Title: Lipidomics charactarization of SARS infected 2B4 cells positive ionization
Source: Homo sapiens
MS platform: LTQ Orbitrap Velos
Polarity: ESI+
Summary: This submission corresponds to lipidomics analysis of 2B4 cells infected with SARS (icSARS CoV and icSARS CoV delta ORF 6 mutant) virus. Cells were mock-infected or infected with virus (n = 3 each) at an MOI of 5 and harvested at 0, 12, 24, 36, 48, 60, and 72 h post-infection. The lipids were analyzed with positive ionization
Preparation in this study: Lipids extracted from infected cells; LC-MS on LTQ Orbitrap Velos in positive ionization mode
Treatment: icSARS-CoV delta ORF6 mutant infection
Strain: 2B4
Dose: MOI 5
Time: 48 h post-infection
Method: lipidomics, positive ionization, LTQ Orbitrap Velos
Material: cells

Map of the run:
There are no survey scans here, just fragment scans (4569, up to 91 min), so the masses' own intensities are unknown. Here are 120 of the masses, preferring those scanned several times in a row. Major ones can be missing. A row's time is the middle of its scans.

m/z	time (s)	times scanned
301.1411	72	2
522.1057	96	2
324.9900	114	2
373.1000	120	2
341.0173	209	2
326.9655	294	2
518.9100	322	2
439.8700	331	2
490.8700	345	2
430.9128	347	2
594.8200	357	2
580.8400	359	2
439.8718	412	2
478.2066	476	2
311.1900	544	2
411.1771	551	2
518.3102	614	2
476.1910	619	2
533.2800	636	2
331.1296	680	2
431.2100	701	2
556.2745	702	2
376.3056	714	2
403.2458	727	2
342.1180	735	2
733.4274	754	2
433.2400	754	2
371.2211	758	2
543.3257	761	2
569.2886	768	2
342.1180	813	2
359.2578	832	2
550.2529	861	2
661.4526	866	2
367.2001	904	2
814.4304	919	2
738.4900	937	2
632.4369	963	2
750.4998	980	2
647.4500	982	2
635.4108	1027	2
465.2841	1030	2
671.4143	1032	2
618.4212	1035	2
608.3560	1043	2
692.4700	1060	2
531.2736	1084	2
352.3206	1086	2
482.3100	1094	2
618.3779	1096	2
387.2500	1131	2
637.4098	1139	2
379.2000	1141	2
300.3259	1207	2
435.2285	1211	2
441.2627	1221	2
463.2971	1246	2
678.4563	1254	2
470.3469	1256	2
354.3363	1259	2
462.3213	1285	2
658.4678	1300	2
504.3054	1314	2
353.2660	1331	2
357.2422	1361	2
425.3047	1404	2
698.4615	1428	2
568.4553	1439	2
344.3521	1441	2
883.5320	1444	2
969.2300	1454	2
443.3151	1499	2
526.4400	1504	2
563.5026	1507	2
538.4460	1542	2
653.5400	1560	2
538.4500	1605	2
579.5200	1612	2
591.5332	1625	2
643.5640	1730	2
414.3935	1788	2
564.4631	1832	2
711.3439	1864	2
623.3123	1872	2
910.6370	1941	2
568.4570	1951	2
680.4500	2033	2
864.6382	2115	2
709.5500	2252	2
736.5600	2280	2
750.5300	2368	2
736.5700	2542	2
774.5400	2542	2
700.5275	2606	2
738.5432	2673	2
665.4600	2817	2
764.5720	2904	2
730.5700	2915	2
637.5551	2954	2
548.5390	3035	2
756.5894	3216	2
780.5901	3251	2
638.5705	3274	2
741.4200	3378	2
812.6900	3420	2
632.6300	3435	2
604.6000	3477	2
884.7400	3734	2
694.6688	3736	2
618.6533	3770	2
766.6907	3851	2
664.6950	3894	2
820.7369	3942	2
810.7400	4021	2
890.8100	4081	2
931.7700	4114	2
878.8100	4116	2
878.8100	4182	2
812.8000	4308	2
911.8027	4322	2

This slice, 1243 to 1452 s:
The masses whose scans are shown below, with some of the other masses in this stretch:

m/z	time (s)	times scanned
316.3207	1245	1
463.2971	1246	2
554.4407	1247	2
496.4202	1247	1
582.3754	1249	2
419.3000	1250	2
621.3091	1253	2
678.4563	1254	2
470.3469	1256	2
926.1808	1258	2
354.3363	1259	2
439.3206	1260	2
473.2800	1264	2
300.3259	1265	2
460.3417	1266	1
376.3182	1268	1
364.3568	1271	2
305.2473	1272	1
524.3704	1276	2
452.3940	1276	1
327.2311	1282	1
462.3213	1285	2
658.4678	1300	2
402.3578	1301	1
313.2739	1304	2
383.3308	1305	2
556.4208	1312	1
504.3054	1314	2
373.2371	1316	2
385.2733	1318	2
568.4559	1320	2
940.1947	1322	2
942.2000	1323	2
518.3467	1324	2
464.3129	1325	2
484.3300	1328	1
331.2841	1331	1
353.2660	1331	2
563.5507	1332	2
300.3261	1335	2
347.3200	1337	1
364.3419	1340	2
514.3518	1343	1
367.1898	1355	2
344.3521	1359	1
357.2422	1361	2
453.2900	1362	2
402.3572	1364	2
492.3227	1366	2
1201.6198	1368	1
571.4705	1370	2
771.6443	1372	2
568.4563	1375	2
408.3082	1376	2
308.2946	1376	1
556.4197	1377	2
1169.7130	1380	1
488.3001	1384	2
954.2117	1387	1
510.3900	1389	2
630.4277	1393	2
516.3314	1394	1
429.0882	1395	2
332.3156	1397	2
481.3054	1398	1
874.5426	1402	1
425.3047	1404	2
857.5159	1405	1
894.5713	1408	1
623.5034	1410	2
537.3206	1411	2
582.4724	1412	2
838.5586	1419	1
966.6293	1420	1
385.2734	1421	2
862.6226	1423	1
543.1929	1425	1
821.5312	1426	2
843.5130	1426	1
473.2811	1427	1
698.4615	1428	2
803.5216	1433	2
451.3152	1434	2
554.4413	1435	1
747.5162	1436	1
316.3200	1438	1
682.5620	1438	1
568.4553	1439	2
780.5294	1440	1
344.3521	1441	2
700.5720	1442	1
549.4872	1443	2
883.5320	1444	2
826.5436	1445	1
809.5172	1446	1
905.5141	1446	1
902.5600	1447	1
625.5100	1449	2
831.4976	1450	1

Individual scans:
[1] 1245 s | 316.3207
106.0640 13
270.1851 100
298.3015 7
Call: The ion is C19H42NO2+. Much of the strong signal is not assigned to this ion.

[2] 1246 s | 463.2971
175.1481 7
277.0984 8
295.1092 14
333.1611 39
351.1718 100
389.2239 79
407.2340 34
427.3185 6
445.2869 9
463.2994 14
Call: Losses from the precursor: C4H8 to 407.2340. Formula candidates: C27H44O4P+ 0.39.

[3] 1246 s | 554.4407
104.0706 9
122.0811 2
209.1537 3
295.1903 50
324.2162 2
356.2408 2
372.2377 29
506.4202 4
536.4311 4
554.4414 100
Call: Tentative composition C32H60NO6+. A better scan would help confirm this.
Fragment ions:
  104.0706: C4H10NO2+
  122.0811: C4H12NO3+
  209.1537: C13H21O2+
  295.1903: C17H27O4+
  324.2162: C18H30NO4+
  372.2377: C19H34NO6+ (loss of C13H26)
  506.4202: C31H56NO4+ (loss of CH4O2)
  536.4311: C32H58NO5+ (loss of H2O)
  554.4414: C32H60NO6+ precursor

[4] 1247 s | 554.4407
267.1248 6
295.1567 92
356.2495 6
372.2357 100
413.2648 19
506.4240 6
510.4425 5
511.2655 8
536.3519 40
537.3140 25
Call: The ion is C32H60NO6+. A better scan would help confirm this.

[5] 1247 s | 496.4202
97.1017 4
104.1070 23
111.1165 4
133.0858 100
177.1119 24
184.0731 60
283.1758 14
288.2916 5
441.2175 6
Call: Low-mass fragments fit 133.0858 C6H13O3+, 104.1070 C5H14NO+. Often a marker: 133.0858 (polyethylene glycol unit), 104.1070 (choline); isomers are possible.

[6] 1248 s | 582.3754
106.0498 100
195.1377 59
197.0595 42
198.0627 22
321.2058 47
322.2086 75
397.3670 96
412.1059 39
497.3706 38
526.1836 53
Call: Probably LPS 22:0, C28H56NO9P, as [M+H]+.
Fragment ions:
  106.0498: C3H8NO3+
  195.1377: C12H19O2+
  197.0595: C13H9O2+
  397.3670: C25H49O3+ (loss of C3H8NO6P)

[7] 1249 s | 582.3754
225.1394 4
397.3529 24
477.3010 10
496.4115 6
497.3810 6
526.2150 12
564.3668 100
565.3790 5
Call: Probably LPS 22:0, C28H56NO9P, as [M+H]+. A better scan would help confirm this.
Fragment ions:
  477.3010: C27H44NO4P+•
  564.3668: C28H55NO8P+ (loss of H2O)

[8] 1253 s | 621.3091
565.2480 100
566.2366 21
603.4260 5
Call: Losses from the precursor: C4H8 to 565.2480. Formula candidates: C33H49O9S+ 0.12; C29H49O14+ 0.09.

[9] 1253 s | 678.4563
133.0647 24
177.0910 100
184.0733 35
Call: Formula candidates: C38H64NO9+ 0.78. Top candidate: [M+H]+ of C38H63NO9. Assuming C38H64NO9+: fragments: 177.0910 C11H13O2+, 133.0647 C9H9O+.

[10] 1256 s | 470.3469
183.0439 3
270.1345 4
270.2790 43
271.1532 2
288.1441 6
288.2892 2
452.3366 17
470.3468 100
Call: Tentative composition C26H48NO6+. A better scan would help confirm this.
Fragment ions:
  183.0439: C12H7O2+
  270.1345: C13H20NO5+
  270.2790: C17H36NO+
  271.1532: C14H23O5+ (loss of C12H25NO)
  288.1441: C13H22NO6+ (loss of C13H26)
  288.2892: C17H38NO2+ (loss of C9H10O4)
  452.3366: C26H46NO5+ (loss of H2O)
  470.3468: C26H48NO6+ precursor

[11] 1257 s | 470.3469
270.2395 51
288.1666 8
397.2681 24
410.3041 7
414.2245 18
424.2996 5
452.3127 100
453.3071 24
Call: Tentative composition C26H48NO6+.

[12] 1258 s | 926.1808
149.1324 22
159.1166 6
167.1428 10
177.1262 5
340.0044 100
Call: Low-mass fragments fit 159.1166 C12H15+, 149.1324 C11H17+.

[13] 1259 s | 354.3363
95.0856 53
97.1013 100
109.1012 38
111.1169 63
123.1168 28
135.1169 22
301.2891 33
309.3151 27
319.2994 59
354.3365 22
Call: Ion C22H44NO2+, likely [M+H]+ of C22H43NO2; structure open.
Fragment ions:
  95.0856: C7H11+
  97.1013: C7H13+
  109.1012: C8H13+
  111.1169: C8H15+
  123.1168: C9H15+
  135.1169: C10H15+
  301.2891: C22H37+ (loss of 2 H2O + NH3)
  309.3151: C21H41O+ (loss of CH3NO)
  319.2994: C22H39O+ (loss of H2O + NH3)
  354.3365: C22H44NO2+ precursor

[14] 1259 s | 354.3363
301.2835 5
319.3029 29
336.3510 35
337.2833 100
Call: Tentative composition C22H44NO2+. A better scan would help confirm this. Much of the strong signal is not assigned to this ion.

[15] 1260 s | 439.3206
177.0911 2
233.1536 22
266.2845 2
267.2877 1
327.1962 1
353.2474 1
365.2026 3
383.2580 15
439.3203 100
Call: Ion C29H43O3+, likely [M+H]+ of C29H42O3; structure open.
Fragment ions:
  177.0911: C11H13O2+
  233.1536: C15H21O2+
  327.1962: C21H27O3+ (loss of C8H16)
  353.2474: C24H33O2+ (loss of C5H10O)
  383.2580: C25H35O3+ (loss of C4H8)
  439.3203: C29H43O3+ precursor
Possible structures for C29H42O3 [M+H]+ (probability):
  bis(3,5-ditert-butyl-4-hydroxyphenyl)methanone, CC(C)(C)c1cc(C(=O)c2cc(C(C)(C)C)c(O)c(C(C)(C)C)c2)cc(C(C)(C)C)c1O (24%)
  (2,4-ditert-butylphenyl) 3,5-ditert-butyl-4-hydroxybenzoate, CC(C)(C)c1ccc(OC(=O)c2cc(C(C)(C)C)c(O)c(C(C)(C)C)c2)c(C(C)(C)C)c1 (17%)
  bis(2,5-ditert-butyl-4-hydroxyphenyl)methanone, CC(C)(C)c1cc(C(=O)c2cc(C(C)(C)C)c(O)cc2C(C)(C)C)c(C(C)(C)C)cc1O (5%)
  bis(2,6-ditert-butyl-4-hydroxyphenyl)methanone, CC(C)(C)c1cc(O)cc(C(C)(C)C)c1C(=O)c1c(C(C)(C)C)cc(O)cc1C(C)(C)C (3%)
  bis(2,3-ditert-butyl-4-hydroxyphenyl)methanone, CC(C)(C)c1c(O)ccc(C(=O)c2ccc(O)c(C(C)(C)C)c2C(C)(C)C)c1C(C)(C)C (3%)
  other (48%)

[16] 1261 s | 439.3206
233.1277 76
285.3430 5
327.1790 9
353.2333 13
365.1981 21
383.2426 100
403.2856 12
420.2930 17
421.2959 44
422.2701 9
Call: The ion is C29H43O3+. A better scan would help confirm this. Much of the strong signal is not assigned to this ion.

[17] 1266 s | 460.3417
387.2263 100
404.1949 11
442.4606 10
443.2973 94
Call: The ion is C28H46NO4+. A better scan would help confirm this. Much of the strong signal is not assigned to this ion.

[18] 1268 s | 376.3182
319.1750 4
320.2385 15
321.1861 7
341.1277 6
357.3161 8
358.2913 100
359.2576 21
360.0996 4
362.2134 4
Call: Tentative composition C22H43NNaO2+. Another ion of the same compound would help confirm this. Much of the strong signal is not assigned to this ion.

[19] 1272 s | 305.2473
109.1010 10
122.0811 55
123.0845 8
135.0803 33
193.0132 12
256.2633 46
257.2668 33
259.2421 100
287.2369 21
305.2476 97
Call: Ion C20H33O2+, likely [M+H]+ of C20H32O2; structure open.
Fragment ions:
  109.1010: C8H13+ (loss of C12H20O2)
  135.0803: C9H11O+ (loss of C11H22O)
  259.2421: C19H31+ (loss of CH2O2)
  287.2369: C20H31O+ (loss of H2O)
  305.2476: C20H33O2+ precursor

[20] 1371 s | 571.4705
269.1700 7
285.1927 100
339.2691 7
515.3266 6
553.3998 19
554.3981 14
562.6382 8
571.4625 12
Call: The ion is C37H63O4+. A better scan would help confirm this. Much of the strong signal is not assigned to this ion.

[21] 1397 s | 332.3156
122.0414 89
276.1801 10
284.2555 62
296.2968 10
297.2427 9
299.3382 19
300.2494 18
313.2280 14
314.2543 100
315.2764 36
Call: Tentative composition C19H42NO3+. A better scan would help confirm this. Much of the strong signal is not assigned to this ion.

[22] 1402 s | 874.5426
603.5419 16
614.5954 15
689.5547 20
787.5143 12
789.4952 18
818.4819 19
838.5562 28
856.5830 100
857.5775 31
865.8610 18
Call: Tentative composition C45H81NO13P+. Another ion of the same compound would help confirm this.

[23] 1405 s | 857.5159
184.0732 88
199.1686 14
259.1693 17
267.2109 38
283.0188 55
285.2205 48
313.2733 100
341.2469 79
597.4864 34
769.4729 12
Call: No annotation.

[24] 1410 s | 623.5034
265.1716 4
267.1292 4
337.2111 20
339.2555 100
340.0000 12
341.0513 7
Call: The ion is C41H67O4+. A better scan would help confirm this.

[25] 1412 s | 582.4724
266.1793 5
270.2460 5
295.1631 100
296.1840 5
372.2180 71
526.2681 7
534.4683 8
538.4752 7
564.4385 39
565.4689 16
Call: Tentative composition C34H64NO6+. A better scan would help confirm this.

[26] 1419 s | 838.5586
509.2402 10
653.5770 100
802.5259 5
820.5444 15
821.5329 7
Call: Tentative composition C46H81NO10P+.
Fragment ions:
  820.5444: C46H79NO9P+ (loss of H2O)
  821.5329: C46H78O10P+ (loss of NH3)

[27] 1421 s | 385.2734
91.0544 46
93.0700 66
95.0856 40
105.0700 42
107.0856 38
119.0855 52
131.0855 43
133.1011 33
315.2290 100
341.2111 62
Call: The ion is C25H37O3+.
Fragment ions:
  91.0544: C7H7+
  93.0700: C7H9+
  95.0856: C7H11+
  105.0700: C8H9+
  107.0856: C8H11+
  119.0855: C9H11+
  131.0855: C10H11+
  133.1011: C10H13+
  341.2111: C22H29O3+ (loss of C3H8)

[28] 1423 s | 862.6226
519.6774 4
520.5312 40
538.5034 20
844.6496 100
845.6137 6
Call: Tentative composition C46H88NO13+. A better scan would help confirm this. Much of the strong signal is not assigned to this ion.

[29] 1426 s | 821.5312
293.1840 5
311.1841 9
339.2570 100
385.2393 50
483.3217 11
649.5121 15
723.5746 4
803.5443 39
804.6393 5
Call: Tentative composition C46H78O10P+. A better scan would help confirm this. Much of the strong signal is not assigned to this ion.

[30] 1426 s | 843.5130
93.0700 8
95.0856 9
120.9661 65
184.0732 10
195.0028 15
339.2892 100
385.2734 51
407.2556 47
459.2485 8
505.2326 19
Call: Tentative composition C46H77NaO10P+.
Fragment ions:
  93.0700: C7H9+
  95.0856: C7H11+
  195.0028: C3H9NaO6P+
  339.2892: C21H39O3+
  385.2734: C25H37O3+

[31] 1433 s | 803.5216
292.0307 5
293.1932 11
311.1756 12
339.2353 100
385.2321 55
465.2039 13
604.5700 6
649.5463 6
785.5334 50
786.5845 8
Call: Tentative composition C46H76O9P+. A better scan would help confirm this.

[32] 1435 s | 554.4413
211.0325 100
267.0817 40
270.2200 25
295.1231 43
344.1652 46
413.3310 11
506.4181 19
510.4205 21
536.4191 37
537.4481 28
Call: Tentative composition C32H60NO6+. A better scan would help confirm this.

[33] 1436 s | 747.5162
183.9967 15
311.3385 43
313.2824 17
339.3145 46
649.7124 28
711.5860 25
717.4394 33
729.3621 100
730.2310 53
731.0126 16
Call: Tentative composition C40H76O10P+. Another ion of the same compound would help confirm this. Much of the strong signal is not assigned to this ion.

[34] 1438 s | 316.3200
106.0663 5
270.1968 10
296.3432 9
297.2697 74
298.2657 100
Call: Tentative composition C19H42NO2+. Much of the strong signal is not assigned to this ion.

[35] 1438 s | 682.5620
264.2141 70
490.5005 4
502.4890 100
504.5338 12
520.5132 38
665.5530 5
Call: Tentative composition C40H76NO7+. A better scan would help confirm this. Much of the strong signal is not assigned to this ion.

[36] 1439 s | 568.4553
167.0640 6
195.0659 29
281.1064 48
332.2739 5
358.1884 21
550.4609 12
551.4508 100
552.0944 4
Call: Tentative composition C33H62NO6+. A better scan would help confirm this.

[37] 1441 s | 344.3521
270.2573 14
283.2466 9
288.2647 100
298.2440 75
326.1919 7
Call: Tentative composition C21H46NO2+. Much of the strong signal is not assigned to this ion.

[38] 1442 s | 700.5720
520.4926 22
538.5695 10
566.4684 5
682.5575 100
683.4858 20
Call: Tentative composition C40H78NO8+.

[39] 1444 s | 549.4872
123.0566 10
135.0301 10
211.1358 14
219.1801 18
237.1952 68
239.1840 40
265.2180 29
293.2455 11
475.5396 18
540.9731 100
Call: The ion is C35H65O4+. A better scan would help confirm this. Much of the strong signal is not assigned to this ion.

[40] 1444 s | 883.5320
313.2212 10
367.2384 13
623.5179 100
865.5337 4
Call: A weak lead: PI 38:6, C47H79O13P, [M+H]+. A better scan would help confirm this.
Fragment ions:
  367.2384: C21H36O3P+

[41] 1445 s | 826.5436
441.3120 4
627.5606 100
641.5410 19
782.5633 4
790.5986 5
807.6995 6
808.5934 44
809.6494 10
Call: Tentative composition C41H81NO13P+. Another ion of the same compound would help confirm this.

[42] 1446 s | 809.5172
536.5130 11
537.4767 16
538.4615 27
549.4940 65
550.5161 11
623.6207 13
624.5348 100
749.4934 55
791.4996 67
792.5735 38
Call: A weak lead: PI 32:1, C41H77O13P, [M+H]+.

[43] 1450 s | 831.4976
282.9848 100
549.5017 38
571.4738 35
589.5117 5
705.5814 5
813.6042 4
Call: Appears at about the same time as scan 42, and together they fit one molecule, C41H77O13P, as [M+H]+ there and [M+Na]+ here. A weak lead: PI 32:1, C41H77O13P, [M+Na]+. Another ion of the same compound would help confirm this.
Fragment ions:
  571.4738: C37H63O4+

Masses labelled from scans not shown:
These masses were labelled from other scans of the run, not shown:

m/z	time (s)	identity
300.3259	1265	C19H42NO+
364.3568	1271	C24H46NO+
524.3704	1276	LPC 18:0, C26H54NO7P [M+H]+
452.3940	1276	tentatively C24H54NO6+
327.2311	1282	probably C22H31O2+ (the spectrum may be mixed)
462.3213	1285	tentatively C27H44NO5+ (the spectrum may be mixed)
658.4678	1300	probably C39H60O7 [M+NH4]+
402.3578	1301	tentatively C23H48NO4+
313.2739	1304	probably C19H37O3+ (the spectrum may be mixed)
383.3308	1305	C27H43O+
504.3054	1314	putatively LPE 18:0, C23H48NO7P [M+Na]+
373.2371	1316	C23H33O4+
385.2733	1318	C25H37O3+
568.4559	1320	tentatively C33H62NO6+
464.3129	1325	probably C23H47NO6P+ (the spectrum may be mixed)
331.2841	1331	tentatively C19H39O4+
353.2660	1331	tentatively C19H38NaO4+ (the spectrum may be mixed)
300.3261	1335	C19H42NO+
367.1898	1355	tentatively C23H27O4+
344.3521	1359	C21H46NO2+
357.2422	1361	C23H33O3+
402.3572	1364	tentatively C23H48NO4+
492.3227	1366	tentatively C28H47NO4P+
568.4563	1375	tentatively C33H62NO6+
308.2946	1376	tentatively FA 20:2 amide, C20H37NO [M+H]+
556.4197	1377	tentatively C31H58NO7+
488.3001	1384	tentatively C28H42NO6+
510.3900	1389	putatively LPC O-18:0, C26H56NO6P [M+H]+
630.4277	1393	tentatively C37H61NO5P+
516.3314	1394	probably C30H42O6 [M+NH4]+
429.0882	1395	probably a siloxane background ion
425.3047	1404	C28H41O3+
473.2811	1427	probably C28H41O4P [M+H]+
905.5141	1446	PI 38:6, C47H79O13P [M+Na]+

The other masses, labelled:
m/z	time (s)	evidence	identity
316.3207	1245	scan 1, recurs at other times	probably C19H42NO2+ (the spectrum may be mixed) (perhaps background, or a peak's tail)
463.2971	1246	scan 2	unassigned
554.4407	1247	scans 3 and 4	tentatively C32H60NO6+
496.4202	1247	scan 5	unassigned
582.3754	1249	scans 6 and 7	likely LPS 22:0, C28H56NO9P [M+H]+
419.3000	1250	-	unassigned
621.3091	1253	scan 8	unassigned
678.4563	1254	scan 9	unassigned
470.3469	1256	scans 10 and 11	tentatively C26H48NO6+
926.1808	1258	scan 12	unassigned
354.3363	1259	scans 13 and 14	probably C22H43NO2 [M+H]+
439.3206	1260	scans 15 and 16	probably C29H42O3 [M+H]+
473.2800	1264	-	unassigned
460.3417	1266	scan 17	probably C28H46NO4+ (the spectrum may be mixed)
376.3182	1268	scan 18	tentatively C22H43NNaO2+ (the spectrum may be mixed)
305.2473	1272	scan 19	probably C20H32O2 [M+H]+
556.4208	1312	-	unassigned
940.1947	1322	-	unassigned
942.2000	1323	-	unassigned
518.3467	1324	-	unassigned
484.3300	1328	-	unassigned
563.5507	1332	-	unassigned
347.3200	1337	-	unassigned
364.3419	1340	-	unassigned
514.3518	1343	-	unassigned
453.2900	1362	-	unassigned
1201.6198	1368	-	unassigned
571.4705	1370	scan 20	probably C37H63O4+ (the spectrum may be mixed)
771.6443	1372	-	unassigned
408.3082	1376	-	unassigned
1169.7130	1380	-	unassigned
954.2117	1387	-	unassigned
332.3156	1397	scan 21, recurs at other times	tentatively C19H42NO3+ (the spectrum may be mixed) (perhaps background, or a peak's tail)
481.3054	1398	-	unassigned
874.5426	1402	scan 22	tentatively C45H81NO13P+
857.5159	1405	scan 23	unassigned
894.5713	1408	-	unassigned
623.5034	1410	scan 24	probably C41H67O4+
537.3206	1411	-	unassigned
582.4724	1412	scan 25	tentatively C34H64NO6+
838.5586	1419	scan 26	tentatively C46H81NO10P+
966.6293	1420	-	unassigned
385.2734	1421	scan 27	C25H37O3+
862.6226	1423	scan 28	tentatively C46H88NO13+ (the spectrum may be mixed)
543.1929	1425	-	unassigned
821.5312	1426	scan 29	tentatively C46H78O10P+ (the spectrum may be mixed)
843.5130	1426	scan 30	tentatively C46H77NaO10P+
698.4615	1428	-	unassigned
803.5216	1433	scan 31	tentatively C46H76O9P+
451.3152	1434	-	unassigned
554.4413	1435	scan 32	tentatively C32H60NO6+
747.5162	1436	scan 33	tentatively C40H76O10P+ (the spectrum may be mixed)
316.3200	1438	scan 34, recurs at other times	tentatively C19H42NO2+ (the spectrum may be mixed) (perhaps background, or a peak's tail)
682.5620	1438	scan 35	tentatively C40H76NO7+ (the spectrum may be mixed)
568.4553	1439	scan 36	tentatively C33H62NO6+
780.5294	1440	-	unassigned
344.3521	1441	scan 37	tentatively C21H46NO2+ (the spectrum may be mixed)
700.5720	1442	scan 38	tentatively C40H78NO8+
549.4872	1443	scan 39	probably C35H65O4+ (the spectrum may be mixed)
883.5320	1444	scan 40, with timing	probably [M+H]+ of the molecule that gives 905.5141 (PI 38:6)
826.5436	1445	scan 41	tentatively C41H81NO13P+
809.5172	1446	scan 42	tentatively PI 32:1, C41H77O13P [M+H]+
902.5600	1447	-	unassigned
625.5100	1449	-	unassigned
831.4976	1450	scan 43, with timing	probably [M+Na]+ of the molecule that gives 809.5172 (tentatively PI 32:1)

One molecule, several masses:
- At 1446 s, 2 masses probably come from one molecule, tentatively PI 32:1 (C41H77O13P): 809.5172 [M+H]+ and 831.4976 [M+Na]+.
- At 1446 s, 2 masses probably come from one molecule, PI 38:6 (C47H79O13P): 905.5141 [M+Na]+ and 883.5320 [M+H]+.